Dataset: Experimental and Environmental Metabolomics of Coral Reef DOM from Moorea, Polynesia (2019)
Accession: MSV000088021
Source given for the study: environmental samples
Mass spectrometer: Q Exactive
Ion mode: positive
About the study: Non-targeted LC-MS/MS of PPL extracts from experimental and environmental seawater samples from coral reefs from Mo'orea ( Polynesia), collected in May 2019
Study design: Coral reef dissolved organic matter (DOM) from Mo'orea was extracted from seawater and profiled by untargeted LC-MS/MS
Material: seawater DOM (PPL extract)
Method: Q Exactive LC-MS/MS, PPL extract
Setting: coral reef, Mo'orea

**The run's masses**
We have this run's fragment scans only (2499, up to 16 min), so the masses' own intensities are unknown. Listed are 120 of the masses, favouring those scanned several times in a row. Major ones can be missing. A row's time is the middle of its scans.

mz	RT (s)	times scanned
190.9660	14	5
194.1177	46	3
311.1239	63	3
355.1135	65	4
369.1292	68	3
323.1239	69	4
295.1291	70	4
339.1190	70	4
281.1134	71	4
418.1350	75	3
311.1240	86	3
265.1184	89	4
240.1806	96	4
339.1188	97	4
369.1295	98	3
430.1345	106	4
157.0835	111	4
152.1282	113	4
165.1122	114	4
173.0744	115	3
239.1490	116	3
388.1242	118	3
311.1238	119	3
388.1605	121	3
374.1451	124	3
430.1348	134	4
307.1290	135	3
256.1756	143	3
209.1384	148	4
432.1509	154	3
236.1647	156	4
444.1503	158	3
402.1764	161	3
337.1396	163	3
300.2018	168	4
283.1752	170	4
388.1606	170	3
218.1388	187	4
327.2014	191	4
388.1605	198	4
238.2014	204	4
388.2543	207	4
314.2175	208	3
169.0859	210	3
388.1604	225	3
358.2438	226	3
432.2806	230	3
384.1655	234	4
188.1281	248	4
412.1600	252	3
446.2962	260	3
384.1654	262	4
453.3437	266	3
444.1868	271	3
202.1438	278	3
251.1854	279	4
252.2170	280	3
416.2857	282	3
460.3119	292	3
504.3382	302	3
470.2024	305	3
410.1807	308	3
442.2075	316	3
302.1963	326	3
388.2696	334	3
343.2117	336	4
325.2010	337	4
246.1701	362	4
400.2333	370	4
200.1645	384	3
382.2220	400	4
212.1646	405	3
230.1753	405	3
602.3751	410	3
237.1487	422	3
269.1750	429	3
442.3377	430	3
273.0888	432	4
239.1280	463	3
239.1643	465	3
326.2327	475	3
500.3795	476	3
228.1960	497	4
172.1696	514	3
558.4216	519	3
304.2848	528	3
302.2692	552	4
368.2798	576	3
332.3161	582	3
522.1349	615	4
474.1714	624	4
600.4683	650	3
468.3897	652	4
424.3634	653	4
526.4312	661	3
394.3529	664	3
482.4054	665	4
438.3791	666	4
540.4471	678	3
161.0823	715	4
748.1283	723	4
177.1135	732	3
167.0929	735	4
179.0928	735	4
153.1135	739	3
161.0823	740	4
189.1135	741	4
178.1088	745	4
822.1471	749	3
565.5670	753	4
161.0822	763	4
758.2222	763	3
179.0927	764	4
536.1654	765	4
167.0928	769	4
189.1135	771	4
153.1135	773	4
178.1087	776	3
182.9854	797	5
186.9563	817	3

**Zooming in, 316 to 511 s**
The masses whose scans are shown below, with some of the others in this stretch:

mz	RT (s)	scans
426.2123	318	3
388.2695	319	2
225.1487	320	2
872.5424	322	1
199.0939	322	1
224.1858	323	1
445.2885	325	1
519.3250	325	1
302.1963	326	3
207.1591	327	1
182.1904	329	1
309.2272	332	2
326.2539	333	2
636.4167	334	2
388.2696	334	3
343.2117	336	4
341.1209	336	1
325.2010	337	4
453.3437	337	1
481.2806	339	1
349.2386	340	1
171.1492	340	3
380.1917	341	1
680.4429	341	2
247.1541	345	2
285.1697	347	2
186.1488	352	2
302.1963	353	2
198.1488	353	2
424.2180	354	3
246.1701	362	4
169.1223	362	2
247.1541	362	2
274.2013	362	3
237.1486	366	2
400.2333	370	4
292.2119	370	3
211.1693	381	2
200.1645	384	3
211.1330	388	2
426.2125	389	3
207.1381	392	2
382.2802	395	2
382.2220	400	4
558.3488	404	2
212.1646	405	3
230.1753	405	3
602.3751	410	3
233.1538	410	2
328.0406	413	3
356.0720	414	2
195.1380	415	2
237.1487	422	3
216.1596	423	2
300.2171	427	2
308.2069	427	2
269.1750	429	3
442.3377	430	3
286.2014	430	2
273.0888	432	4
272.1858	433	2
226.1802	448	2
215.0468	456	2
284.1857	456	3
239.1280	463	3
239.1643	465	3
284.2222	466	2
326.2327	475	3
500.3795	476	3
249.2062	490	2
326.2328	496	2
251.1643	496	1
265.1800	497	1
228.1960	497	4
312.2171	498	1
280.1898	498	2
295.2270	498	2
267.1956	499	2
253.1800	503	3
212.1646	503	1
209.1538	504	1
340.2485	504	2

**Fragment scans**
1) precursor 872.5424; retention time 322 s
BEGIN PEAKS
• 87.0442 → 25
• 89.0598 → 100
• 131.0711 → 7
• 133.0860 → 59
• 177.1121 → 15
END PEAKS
Likely OCCOCCOCCOCCOCCOCCOCCOCCOCCOCCOCCOCCOCCOCCOCCOCCOCCOCCOCCO (C38H78O20, [M+NH4]+). Likely class: Organooxygen compounds.
Peak assignments:
- 87.0442 = C4H7O2+
- 89.0598 = C4H9O2+ (*CCOCCO)
- 131.0711 = C6H11O3+
- 133.0860 = C6H13O3+ (*CCOCCOCCO)
- 177.1121 = C8H17O4+ (*CCOCCOCCOCCO)
Structure candidates for C38H78O20 [M+NH4]+, most likely first:
- OCCOCCOCCOCCOCCOCCOCCOCCOCCOCCOCCOCCOCCOCCOCCOCCOCCOCCOCCO 0.73
- something else 0.27

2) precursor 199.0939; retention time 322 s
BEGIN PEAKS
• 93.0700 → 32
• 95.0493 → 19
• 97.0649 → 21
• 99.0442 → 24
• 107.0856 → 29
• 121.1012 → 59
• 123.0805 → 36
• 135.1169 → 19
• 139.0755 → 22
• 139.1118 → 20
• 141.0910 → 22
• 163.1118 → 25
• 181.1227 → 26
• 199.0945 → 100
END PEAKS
Ion formula probably C8H16NaO4+.
Peak assignments:
- 93.0700 = C7H9+
- 95.0493 = C6H7O+
- 97.0649 = C6H9O+
- 99.0442 = C5H7O2+
- 107.0856 = C8H11+
- 123.0805 = C8H11O+
- 139.0755 = C8H11O2+
- 141.0910 = C8H13O2+
- 199.0945 = precursor

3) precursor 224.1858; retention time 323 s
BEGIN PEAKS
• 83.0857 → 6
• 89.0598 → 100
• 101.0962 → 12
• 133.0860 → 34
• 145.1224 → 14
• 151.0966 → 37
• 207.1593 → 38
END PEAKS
[M+NH4]+ of C10H22O4: Triethylene glycol monobutyl ether, CCCCOCCOCCOCCO. Likely class: Organooxygen compounds.
Peak assignments:
- 83.0857 = C6H11+
- 89.0598 = C4H9O2+ (*CCOCCO)
- 101.0962 = C6H13O+ (*CCOCCCC)
- 145.1224 = C8H17O2+ (*CCOCCOCCCC)
- 151.0966 = C6H15O4+ (*OCCOCCOCCO)
- 207.1593 = C10H23O4+ loss of NH3
Structure candidates for C10H22O4 [M+NH4]+, most likely first:
- Triethylene glycol monobutyl ether, CCCCOCCOCCOCCO 0.96
- something else 0.04

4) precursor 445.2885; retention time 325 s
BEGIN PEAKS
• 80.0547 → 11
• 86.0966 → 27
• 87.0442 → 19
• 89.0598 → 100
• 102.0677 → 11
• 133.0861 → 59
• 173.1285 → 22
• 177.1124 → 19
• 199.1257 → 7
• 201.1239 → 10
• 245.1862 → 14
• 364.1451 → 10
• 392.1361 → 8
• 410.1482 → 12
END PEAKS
By mass alone: 173.1285 C8H17N2O2+, 133.0861 C6H13O3+, 89.0598 C4H9O2+, 87.0442 C4H7O2+, 86.0966 C5H12N+. Often a marker: 133.0861 (polyethylene glycol unit), 89.0598 (polyethylene glycol unit), 86.0966 (leucine or isoleucine immonium); isomers are possible.

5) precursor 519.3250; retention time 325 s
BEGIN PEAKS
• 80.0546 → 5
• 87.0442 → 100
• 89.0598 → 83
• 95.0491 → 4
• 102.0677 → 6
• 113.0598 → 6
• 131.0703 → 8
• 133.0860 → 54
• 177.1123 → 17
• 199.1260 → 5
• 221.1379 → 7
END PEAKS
By mass alone: 133.0860 C6H13O3+, 131.0703 C6H11O3+, 113.0598 C6H9O2+, 89.0598 C4H9O2+, 87.0442 C4H7O2+. Often a marker: 133.0860 (polyethylene glycol unit), 89.0598 (polyethylene glycol unit); isomers are possible.

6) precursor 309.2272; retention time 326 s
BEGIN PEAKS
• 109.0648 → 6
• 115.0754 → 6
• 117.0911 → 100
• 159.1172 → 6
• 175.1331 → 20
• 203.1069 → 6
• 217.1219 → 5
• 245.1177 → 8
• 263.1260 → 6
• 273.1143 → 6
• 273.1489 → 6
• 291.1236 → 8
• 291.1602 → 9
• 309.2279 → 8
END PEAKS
Ion formula probably C15H33O6+.
Peak assignments:
- 109.0648 = C7H9O+
- 115.0754 = C6H11O2+
- 117.0911 = C6H13O2+
- 159.1172 = C12H15+
- 175.1331 = C9H19O3+
- 309.2279 = precursor
Structure candidates for C15H32O6 [M+H]+, most likely first:
- PPG (5), CC(O)COC(C)COC(C)COC(C)COC(C)CO 0.18
- CC(O)COC(C)COCC(C)OCC(C)OCC(C)O 0.05
- something else 0.77

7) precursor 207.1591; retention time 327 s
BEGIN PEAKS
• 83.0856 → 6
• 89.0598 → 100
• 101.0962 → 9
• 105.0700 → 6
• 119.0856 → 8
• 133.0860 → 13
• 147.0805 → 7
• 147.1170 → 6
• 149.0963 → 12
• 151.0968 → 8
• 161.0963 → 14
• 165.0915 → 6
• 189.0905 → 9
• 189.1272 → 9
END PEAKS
Elutes with scan 3, and together they fit one molecule, C10H22O4, as [M+NH4]+ there and [M+H]+ here. Tentatively Triethylene glycol monobutyl ether, CCCCOCCOCCOCCO or a related isomer (C10H22O4, [M+H]+). Likely class: Organooxygen compounds.
Peak assignments:
- 83.0856 = C6H11+
- 89.0598 = C4H9O2+
- 101.0962 = C6H13O+
- 105.0700 = C8H9+
- 119.0856 = C9H11+
- 133.0860 = C6H13O3+ loss of C4H10O
- 151.0968 = C6H15O4+ loss of C4H8

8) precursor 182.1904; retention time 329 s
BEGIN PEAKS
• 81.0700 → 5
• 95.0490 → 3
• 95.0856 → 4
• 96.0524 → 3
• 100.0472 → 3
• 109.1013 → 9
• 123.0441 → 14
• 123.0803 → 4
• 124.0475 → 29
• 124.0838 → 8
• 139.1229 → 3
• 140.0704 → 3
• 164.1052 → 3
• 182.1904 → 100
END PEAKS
Ion formula probably C12H24N+. This scan alone may not settle the call.

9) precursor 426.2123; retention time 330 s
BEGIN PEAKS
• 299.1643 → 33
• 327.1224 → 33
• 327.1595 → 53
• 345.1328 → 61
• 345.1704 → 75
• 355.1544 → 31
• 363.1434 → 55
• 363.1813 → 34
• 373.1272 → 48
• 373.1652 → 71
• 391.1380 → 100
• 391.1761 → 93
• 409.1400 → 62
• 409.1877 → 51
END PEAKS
Ion C21H32NO8+, likely [M+NH4]+ of C21H28O8; structure open.
Peak assignments:
- 299.1643 = C19H23O3+
- 327.1224 = C19H19O5+
- 327.1595 = C20H23O4+
- 345.1328 = C19H21O6+
- 345.1704 = C20H25O5+
- 355.1544 = C21H23O5+
- 363.1434 = C19H23O7+
- 363.1813 = C20H27O6+ loss of CH5NO2
- 373.1652 = C21H25O6+ loss of 2 H2O + NH3
- 391.1761 = C21H27O7+ loss of H2O + NH3

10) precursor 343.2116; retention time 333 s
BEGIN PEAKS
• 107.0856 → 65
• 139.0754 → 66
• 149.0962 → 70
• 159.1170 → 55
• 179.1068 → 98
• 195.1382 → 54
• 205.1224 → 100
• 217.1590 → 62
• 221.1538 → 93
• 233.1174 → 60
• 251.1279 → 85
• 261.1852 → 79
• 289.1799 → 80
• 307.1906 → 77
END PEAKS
Ion C18H31O6+, likely [M+H]+ of C18H30O6; structure open.
Peak assignments:
- 107.0856 = C8H11+
- 139.0754 = C8H11O2+
- 149.0962 = C10H13O+
- 159.1170 = C12H15+
- 179.1068 = C11H15O2+
- 195.1382 = C12H19O2+
- 217.1590 = C15H21O+
- 221.1538 = C14H21O2+
- 261.1852 = C17H25O2+
- 289.1799 = C18H25O3+ loss of 3 H2O
- 307.1906 = C18H27O4+ loss of 2 H2O

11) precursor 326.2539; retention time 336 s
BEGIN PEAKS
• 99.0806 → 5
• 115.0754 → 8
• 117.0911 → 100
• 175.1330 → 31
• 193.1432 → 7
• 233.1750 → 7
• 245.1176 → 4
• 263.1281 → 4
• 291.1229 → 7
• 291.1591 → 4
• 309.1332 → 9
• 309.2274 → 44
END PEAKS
Tentatively PPG (5), CC(O)COC(C)COC(C)COC(C)COC(C)CO or a related isomer (C15H32O6, [M+NH4]+). Likely class: Organooxygen compounds.
Peak assignments:
- 99.0806 = C6H11O+
- 115.0754 = C6H11O2+
- 117.0911 = C6H13O2+
- 175.1330 = C9H19O3+
- 193.1432 = C9H21O4+
- 233.1750 = C12H25O4+
- 309.2274 = C15H33O6+ loss of NH3
Structure candidates for C15H32O6 [M+NH4]+, most likely first:
- PPG (5), CC(O)COC(C)COC(C)COC(C)COC(C)CO 0.32
- OCCCOCCCOCCCOCCCOCCCO 0.22
- CC(O)COCC(C)OCC(C)OCC(C)OCC(C)O (in silico) 0.06
- CC(O)COC(C)COCC(C)OCC(C)OCC(C)O 0.04
- CC(O)COCC(C)OC(C)COCC(C)OC(C)CO 0.03
- something else 0.33

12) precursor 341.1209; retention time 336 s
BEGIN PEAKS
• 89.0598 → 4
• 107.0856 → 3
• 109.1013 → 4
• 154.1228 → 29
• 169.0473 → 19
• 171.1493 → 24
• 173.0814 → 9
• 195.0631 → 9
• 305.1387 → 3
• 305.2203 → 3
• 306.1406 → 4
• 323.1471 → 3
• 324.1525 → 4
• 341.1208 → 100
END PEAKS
Ion formula C14H22NaO8+; adduct and structure open.

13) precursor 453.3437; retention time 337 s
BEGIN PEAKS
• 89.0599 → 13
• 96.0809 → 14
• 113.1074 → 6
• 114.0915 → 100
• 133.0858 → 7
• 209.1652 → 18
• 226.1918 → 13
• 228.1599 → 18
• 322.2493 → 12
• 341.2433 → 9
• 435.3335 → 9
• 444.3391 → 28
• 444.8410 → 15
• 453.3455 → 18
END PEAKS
[M+H]+ of C24H44N4O4; best candidate, uncertain: O=C1CCCCCNC(=O)CCCCCNC(=O)CCCCCNC(=O)CCCCCN1.
Peak assignments:
- 96.0809 = C6H10N+
- 113.1074 = C6H13N2+
- 114.0915 = C6H12NO+
- 209.1652 = C12H21N2O+
- 226.1918 = C12H24N3O+
- 228.1599 = C12H22NO3+
- 322.2493 = C18H32N3O2+
- 341.2433 = C18H33N2O4+
- 435.3335 = C24H43N4O3+ loss of H2O
- 453.3455 = precursor
Structure candidates for C24H44N4O4 [M+H]+, most likely first:
- O=C1CCCCCNC(=O)CCCCCNC(=O)CCCCCNC(=O)CCCCCN1 0.54
- something else 0.46

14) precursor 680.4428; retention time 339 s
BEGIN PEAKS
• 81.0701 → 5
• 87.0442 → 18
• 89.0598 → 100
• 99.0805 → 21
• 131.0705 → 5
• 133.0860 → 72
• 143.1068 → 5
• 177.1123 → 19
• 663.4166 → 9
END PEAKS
Tentatively OCCOCCOCCOCCOCCOCCOCCCCOCCOCCOCCOCCOCCOCCOCCO or a related isomer (C30H62O15, [M+NH4]+). Likely class: Organooxygen compounds.
Peak assignments:
- 81.0701 = C6H9+
- 87.0442 = C4H7O2+
- 89.0598 = C4H9O2+
- 99.0805 = C6H11O+
- 131.0705 = C6H11O3+
- 133.0860 = C6H13O3+
- 143.1068 = C8H15O2+
- 177.1123 = C8H17O4+
- 663.4166 = C30H63O15+ loss of NH3

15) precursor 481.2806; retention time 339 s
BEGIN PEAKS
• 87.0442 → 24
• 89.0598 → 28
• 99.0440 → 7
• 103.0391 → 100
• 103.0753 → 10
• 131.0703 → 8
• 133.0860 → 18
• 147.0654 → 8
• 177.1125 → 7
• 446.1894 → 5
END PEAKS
Tentative formulas, best first: C26H41O8+ 0.41. By mass alone: 147.0654 C6H11O4+, 133.0860 C6H13O3+, 131.0703 C6H11O3+, 103.0753 C5H11O2+, 103.0391 C4H7O3+, 99.0440 C5H7O2+, 89.0598 C4H9O2+, 87.0442 C4H7O2+. Often a marker: 133.0860 (polyethylene glycol unit), 89.0598 (polyethylene glycol unit); isomers are possible.

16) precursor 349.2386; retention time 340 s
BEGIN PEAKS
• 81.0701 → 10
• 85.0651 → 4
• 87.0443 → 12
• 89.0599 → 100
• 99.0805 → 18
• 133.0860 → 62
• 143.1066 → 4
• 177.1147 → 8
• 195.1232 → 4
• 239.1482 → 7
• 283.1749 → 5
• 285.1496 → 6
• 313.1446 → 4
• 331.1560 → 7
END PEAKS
Ion formula probably C21H33O4+.
Peak assignments:
- 81.0701 = C6H9+
- 85.0651 = C5H9O+
- 87.0443 = C4H7O2+
- 99.0805 = C6H11O+
- 143.1066 = C8H15O2+

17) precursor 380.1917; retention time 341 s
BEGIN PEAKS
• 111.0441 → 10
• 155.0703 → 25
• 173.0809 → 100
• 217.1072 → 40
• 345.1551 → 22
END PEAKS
Likely O=C(O)CCCCC(=O)OCCOCCOC(=O)CCCCC(=O)O (C16H26O9, [M+NH4]+). Likely class: Carboxylic acids and derivatives.
Peak assignments:
- 111.0441 = C6H7O2+
- 155.0703 = C8H11O3+
- 173.0809 = C8H13O4+ (*CCOC(=O)CCCCC(=O)O)
- 217.1072 = C10H17O5+ (*CCOCCOC(=O)CCCCC(=O)O)
- 345.1551 = C16H25O8+ loss of H2O + NH3
Structure candidates for C16H26O9 [M+NH4]+, most likely first:
- O=C(O)CCCCC(=O)OCCOCCOC(=O)CCCCC(=O)O 0.79
- something else 0.21

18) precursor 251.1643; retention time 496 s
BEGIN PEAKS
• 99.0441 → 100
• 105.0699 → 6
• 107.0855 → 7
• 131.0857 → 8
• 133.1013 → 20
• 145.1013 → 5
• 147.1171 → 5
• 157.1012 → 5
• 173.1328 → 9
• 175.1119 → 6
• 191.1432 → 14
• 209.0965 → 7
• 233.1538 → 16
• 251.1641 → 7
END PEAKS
Ion formula C15H23O3+; adduct and structure open.
Peak assignments:
- 99.0441 = C5H7O2+
- 105.0699 = C8H9+
- 107.0855 = C8H11+
- 131.0857 = C10H11+
- 133.1013 = C10H13+
- 145.1013 = C11H13+
- 147.1171 = C11H15+
- 157.1012 = C12H13+
- 173.1328 = C13H17+ loss of C2H6O3
- 175.1119 = C12H15O+ loss of C3H8O2
- 191.1432 = C13H19O+ loss of C2H4O2
- 233.1538 = C15H21O2+ loss of H2O
- 251.1641 = precursor

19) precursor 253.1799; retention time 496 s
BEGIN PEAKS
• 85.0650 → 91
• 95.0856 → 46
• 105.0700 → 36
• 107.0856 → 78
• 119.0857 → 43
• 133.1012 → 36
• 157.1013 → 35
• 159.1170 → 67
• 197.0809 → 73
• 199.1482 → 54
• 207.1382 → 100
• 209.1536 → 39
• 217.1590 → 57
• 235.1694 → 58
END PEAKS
Ion formula C15H25O3+; adduct and structure open.
Peak assignments:
- 85.0650 = C5H9O+
- 95.0856 = C7H11+
- 105.0700 = C8H9+
- 107.0856 = C8H11+
- 119.0857 = C9H11+
- 133.1012 = C10H13+
- 157.1013 = C12H13+
- 159.1170 = C12H15+
- 199.1482 = C15H19+ loss of 3 H2O
- 207.1382 = C13H19O2+ loss of C2H6O
- 209.1536 = C13H21O2+ loss of C2H4O
- 217.1590 = C15H21O+ loss of 2 H2O
- 235.1694 = C15H23O2+ loss of H2O

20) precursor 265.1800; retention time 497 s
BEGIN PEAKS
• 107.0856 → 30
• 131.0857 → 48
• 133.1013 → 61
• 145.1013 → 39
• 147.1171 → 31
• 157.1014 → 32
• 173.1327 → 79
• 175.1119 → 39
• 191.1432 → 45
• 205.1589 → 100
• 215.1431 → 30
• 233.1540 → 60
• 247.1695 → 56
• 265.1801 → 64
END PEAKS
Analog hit: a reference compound | COC(=O)C1=CC(O)C23OOC1CC2(C)CCC3C(C)C | [M+H-2H2O]+ | delta +4.0313 | +H4. That gives C16H25O3+. The scaffold is a hypothesis.
Peak assignments:
- 107.0856 = C8H11+
- 131.0857 = C10H11+
- 133.1013 = C10H13+
- 145.1013 = C11H13+
- 147.1171 = C11H15+
- 173.1327 = C13H17+ loss of C3H8O3
- 175.1119 = C12H15O+ loss of C4H10O2
- 191.1432 = C13H19O+ loss of C3H6O2
- 205.1589 = C14H21O+ loss of C2H4O2
- 215.1431 = C15H19O+
- 233.1540 = C15H21O2+ loss of CH4O
- 247.1695 = C16H23O2+ loss of H2O
- 265.1801 = precursor

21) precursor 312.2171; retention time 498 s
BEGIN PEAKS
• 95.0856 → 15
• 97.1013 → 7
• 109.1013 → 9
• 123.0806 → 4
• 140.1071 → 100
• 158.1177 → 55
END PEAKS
Ion C17H30NO4+, likely [M+H]+ of C17H29NO4; structure open.
Peak assignments:
- 95.0856 = C7H11+
- 97.1013 = C7H13+
- 109.1013 = C8H13+
- 123.0806 = C8H11O+
- 140.1071 = C8H14NO+
- 158.1177 = C8H16NO2+

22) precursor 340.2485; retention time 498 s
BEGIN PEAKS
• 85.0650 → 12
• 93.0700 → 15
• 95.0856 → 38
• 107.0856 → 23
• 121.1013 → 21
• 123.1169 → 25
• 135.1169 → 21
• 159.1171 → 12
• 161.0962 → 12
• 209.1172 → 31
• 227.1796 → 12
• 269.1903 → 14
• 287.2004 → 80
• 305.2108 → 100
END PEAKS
Ion formula C19H34NO4+; adduct and structure open.
Peak assignments:
- 85.0650 = C5H9O+
- 93.0700 = C7H9+
- 95.0856 = C7H11+
- 107.0856 = C8H11+
- 121.1013 = C9H13+
- 123.1169 = C9H15+
- 135.1169 = C10H15+
- 159.1171 = C12H15+
- 161.0962 = C11H13O+
- 209.1172 = C12H17O3+
- 227.1796 = C17H23+
- 269.1903 = C19H25O+
- 287.2004 = C19H27O2+ loss of 2 H2O + NH3
- 305.2108 = C19H29O3+ loss of H2O + NH3

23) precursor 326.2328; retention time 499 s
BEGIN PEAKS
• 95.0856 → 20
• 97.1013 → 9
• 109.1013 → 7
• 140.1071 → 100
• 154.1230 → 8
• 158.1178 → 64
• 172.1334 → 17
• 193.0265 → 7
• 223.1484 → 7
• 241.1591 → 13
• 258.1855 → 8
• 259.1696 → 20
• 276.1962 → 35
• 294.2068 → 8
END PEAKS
Ion formula C18H32NO4+; adduct and structure open.
Peak assignments:
- 95.0856 = C7H11+
- 97.1013 = C7H13+
- 109.1013 = C8H13+
- 140.1071 = C8H14NO+
- 154.1230 = C9H16NO+
- 158.1178 = C8H16NO2+
- 172.1334 = C9H18NO2+
- 223.1484 = C17H19+
- 241.1591 = C17H21O+
- 258.1855 = C17H24NO+
- 259.1696 = C17H23O2+
- 276.1962 = C17H26NO2+
- 294.2068 = C17H28NO3+ loss of CH4O

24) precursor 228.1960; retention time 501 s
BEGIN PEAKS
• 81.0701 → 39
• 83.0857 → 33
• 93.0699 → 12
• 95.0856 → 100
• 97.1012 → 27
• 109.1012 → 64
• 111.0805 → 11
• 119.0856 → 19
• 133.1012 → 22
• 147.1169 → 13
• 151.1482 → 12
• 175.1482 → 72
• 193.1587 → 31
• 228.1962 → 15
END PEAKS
Ion formula C13H26NO2+; adduct and structure open. Likely class: Fatty Acyls.
Peak assignments:
- 81.0701 = C6H9+
- 83.0857 = C6H11+
- 93.0699 = C7H9+
- 95.0856 = C7H11+
- 97.1012 = C7H13+
- 109.1012 = C8H13+
- 111.0805 = C7H11O+
- 119.0856 = C9H11+
- 133.1012 = C10H13+
- 147.1169 = C11H15+
- 151.1482 = C11H19+ loss of C2H7NO2
- 175.1482 = C13H19+ loss of 2 H2O + NH3
- 193.1587 = C13H21O+ loss of H2O + NH3
- 228.1962 = precursor

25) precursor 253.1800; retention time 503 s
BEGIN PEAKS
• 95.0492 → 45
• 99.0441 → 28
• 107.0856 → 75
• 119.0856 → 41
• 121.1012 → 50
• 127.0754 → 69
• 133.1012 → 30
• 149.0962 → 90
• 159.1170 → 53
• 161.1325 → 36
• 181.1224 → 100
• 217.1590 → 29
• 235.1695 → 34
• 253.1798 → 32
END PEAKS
Ion C15H25O3+, likely [M+H]+ of C15H24O3; structure open.
Peak assignments:
- 95.0492 = C6H7O+
- 99.0441 = C5H7O2+
- 107.0856 = C8H11+
- 119.0856 = C9H11+
- 121.1012 = C9H13+
- 127.0754 = C7H11O2+
- 133.1012 = C10H13+
- 149.0962 = C10H13O+
- 159.1170 = C12H15+
- 161.1325 = C12H17+ loss of C3H8O3
- 181.1224 = C11H17O2+ loss of C4H8O
- 217.1590 = C15H21O+ loss of 2 H2O
- 235.1695 = C15H23O2+ loss of H2O
- 253.1798 = precursor

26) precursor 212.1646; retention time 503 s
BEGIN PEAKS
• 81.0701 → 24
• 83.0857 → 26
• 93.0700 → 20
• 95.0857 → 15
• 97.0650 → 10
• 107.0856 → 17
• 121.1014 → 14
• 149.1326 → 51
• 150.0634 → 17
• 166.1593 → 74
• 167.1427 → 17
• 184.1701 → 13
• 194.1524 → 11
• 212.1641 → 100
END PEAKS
Ion formula C12H22NO2+; adduct and structure open.
Peak assignments:
- 81.0701 = C6H9+
- 83.0857 = C6H11+
- 93.0700 = C7H9+
- 95.0857 = C7H11+
- 97.0650 = C6H9O+
- 107.0856 = C8H11+
- 121.1014 = C9H13+ loss of C3H9NO2
- 149.1326 = C11H17+ loss of CH5NO2
- 166.1593 = C11H20N+ loss of CH2O2
- 167.1427 = C11H19O+ loss of CH3NO
- 184.1701 = C11H22NO+ loss of CO
- 212.1641 = precursor

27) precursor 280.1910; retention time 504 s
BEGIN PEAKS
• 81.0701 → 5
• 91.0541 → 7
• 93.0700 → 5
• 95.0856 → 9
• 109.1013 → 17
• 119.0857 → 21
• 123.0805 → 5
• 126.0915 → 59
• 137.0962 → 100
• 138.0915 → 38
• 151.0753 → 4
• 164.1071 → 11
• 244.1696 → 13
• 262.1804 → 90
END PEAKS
Ion formula C16H26NO3+; adduct and structure open.
Peak assignments:
- 81.0701 = C6H9+
- 91.0541 = C7H7+
- 93.0700 = C7H9+
- 95.0856 = C7H11+
- 109.1013 = C8H13+
- 119.0857 = C9H11+
- 123.0805 = C8H11O+
- 126.0915 = C7H12NO+
- 137.0962 = C9H13O+
- 138.0915 = C8H12NO+
- 151.0753 = C9H11O2+
- 164.1071 = C10H14NO+
- 244.1696 = C16H22NO+ loss of 2 H2O
- 262.1804 = C16H24NO2+ loss of H2O

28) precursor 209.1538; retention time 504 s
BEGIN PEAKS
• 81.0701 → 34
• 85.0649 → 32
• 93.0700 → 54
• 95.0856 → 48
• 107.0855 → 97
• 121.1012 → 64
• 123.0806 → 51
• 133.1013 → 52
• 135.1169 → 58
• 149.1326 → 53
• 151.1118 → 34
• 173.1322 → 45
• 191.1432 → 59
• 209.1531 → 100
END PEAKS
Ion formula C13H21O2+; adduct and structure open.
Peak assignments:
- 81.0701 = C6H9+
- 85.0649 = C5H9O+
- 93.0700 = C7H9+
- 95.0856 = C7H11+
- 107.0855 = C8H11+
- 121.1012 = C9H13+ loss of C4H8O2
- 123.0806 = C8H11O+ loss of C5H10O
- 133.1013 = C10H13+ loss of C3H8O2
- 135.1169 = C10H15+ loss of C3H6O2
- 149.1326 = C11H17+ loss of C2H4O2
- 151.1118 = C10H15O+ loss of C3H6O
- 173.1322 = C13H17+ loss of 2 H2O
- 191.1432 = C13H19O+ loss of H2O
- 209.1531 = precursor

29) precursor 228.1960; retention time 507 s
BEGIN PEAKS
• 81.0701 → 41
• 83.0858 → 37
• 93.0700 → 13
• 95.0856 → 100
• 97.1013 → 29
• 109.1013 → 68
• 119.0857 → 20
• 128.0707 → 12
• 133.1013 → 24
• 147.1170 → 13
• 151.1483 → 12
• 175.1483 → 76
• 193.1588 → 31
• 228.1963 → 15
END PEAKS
Ion formula C13H26NO2+; adduct and structure open. Likely class: Fatty Acyls.
Peak assignments:
- 81.0701 = C6H9+
- 83.0858 = C6H11+
- 93.0700 = C7H9+
- 95.0856 = C7H11+
- 97.1013 = C7H13+
- 109.1013 = C8H13+
- 119.0857 = C9H11+
- 128.0707 = C6H10NO2+
- 133.1013 = C10H13+
- 147.1170 = C11H15+
- 151.1483 = C11H19+ loss of C2H7NO2
- 175.1483 = C13H19+ loss of 2 H2O + NH3
- 193.1588 = C13H21O+ loss of H2O + NH3
- 228.1963 = precursor

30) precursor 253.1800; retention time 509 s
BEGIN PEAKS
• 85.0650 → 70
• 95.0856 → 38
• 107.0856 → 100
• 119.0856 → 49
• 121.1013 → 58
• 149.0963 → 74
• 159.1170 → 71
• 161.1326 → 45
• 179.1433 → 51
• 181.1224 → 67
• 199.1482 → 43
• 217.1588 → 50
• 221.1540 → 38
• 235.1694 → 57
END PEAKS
Ion formula C15H25O3+; adduct and structure open.
Peak assignments:
- 85.0650 = C5H9O+
- 95.0856 = C7H11+
- 107.0856 = C8H11+
- 119.0856 = C9H11+
- 121.1013 = C9H13+
- 149.0963 = C10H13O+
- 159.1170 = C12H15+
- 161.1326 = C12H17+ loss of C3H8O3
- 179.1433 = C12H19O+ loss of C3H6O2
- 181.1224 = C11H17O2+ loss of C4H8O
- 199.1482 = C15H19+ loss of 3 H2O
- 217.1588 = C15H21O+ loss of 2 H2O
- 221.1540 = C14H21O2+ loss of CH4O
- 235.1694 = C15H23O2+ loss of H2O

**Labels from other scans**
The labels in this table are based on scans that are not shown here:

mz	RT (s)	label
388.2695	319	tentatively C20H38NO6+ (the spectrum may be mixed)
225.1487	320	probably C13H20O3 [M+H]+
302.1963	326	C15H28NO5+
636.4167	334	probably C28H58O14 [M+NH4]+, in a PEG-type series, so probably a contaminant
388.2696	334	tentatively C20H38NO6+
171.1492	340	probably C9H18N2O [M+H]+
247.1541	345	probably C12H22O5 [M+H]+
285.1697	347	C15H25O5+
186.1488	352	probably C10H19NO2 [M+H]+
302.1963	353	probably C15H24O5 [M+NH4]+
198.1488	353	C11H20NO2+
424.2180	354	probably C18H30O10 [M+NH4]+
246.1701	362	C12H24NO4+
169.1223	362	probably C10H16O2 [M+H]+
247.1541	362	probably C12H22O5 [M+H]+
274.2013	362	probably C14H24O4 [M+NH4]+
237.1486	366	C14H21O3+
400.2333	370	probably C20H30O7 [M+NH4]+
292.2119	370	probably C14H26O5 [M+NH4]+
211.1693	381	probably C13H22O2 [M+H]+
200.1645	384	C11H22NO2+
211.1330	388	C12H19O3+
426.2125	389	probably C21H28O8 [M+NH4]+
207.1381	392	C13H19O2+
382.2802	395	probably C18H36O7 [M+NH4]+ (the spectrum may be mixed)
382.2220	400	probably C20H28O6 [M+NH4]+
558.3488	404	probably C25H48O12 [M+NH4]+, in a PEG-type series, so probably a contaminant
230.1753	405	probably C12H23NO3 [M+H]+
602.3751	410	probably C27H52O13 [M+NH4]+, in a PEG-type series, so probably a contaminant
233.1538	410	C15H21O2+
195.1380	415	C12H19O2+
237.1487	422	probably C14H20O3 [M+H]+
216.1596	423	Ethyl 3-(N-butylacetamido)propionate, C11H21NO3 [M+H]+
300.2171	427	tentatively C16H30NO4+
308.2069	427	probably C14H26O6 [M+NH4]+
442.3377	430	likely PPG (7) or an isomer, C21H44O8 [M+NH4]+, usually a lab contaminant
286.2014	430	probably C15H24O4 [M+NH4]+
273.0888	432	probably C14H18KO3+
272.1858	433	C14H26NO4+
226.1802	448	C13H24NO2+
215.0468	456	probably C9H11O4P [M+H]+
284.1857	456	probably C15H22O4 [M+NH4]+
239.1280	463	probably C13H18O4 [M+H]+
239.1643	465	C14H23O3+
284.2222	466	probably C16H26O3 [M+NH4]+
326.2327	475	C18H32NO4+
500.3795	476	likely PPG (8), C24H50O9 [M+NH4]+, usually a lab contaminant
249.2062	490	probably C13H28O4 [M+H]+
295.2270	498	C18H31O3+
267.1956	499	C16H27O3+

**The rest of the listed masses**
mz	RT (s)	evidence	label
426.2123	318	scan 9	probably C21H28O8 [M+NH4]+
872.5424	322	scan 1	likely OCCOCCOCCOCCOCCOCCOCCOCCOCCOCCOCCOCCOCCOCCOCCOCCOCCOCCOCCO, C38H78O20 [M+NH4]+, usually a lab contaminant
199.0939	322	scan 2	tentatively C8H16NaO4+
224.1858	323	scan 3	Triethylene glycol monobutyl ether, C10H22O4 [M+NH4]+, usually a lab contaminant
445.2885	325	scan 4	not assigned
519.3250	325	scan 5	not assigned
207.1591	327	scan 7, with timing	probably [M+H]+ of the molecule that gives 224.1858 (Triethylene glycol monobutyl ether), usually a lab contaminant
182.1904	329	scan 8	tentatively C12H24N+
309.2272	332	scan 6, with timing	probably [M+H]+ of the molecule that gives 326.2539 (tentatively PPG (5) or an isomer), usually a lab contaminant
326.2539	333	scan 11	tentatively PPG (5) or an isomer, C15H32O6 [M+NH4]+, usually a lab contaminant
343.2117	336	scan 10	probably C18H30O6 [M+H]+
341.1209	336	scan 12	probably C14H22NaO8+
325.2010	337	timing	probably [M+H-H2O]+ of the molecule that gives 343.2117 (C18H30O6)
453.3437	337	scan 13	tentatively O=C1CCCCCNC(=O)CCCCCNC(=O)CCCCCNC(=O)CCCCCN1, C24H44N4O4 [M+H]+, usually a lab contaminant
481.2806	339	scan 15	not assigned
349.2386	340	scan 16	tentatively C21H33O4+
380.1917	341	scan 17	likely O=C(O)CCCCC(=O)OCCOCCOC(=O)CCCCC(=O)O, C16H26O9 [M+NH4]+, usually a lab contaminant
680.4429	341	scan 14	tentatively OCCOCCOCCOCCOCCOCCOCCCCOCCOCCOCCOCCOCCOCCOCCO or an isomer, C30H62O15 [M+NH4]+, usually a lab contaminant
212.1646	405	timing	probably [M+H-H2O]+ of the molecule that gives 230.1753 (C12H23NO3)
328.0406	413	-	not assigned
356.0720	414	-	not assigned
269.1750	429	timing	probably [M+H]+ of the molecule that gives 286.2014 (C15H24O4)
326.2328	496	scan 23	C18H32NO4+
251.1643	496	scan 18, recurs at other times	C15H23O3+ (perhaps background, or a peak's tail)
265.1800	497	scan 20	C16H25O3+
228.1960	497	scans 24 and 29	C13H26NO2+
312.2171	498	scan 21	probably C17H29NO4 [M+H]+
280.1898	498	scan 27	C16H26NO3+
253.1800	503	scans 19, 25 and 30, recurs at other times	probably C15H24O3 [M+H]+ (perhaps background, or a peak's tail)
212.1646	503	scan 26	C12H22NO2+
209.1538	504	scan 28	C13H21O2+
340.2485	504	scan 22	C19H34NO4+

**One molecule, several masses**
- At 323 s, 2 masses probably come from one molecule, Triethylene glycol monobutyl ether (C10H22O4), usually a lab contaminant: 224.1858 [M+NH4]+ and 207.1591 [M+H]+.
- At 333 s, 2 masses probably come from one molecule, tentatively PPG (5) or an isomer (C15H32O6), usually a lab contaminant: 326.2539 [M+NH4]+ and 309.2272 [M+H]+.
- At 336 s, 2 masses probably come from one molecule, C18H30O6: 343.2117 [M+H]+ and 325.2010 [M+H-H2O]+.
- At 405 s, 2 masses probably come from one molecule, C12H23NO3: 230.1753 [M+H]+ and 212.1646 [M+H-H2O]+.
- At 430 s, 2 masses probably come from one molecule, C15H24O4: 286.2014 [M+NH4]+ and 269.1750 [M+H]+.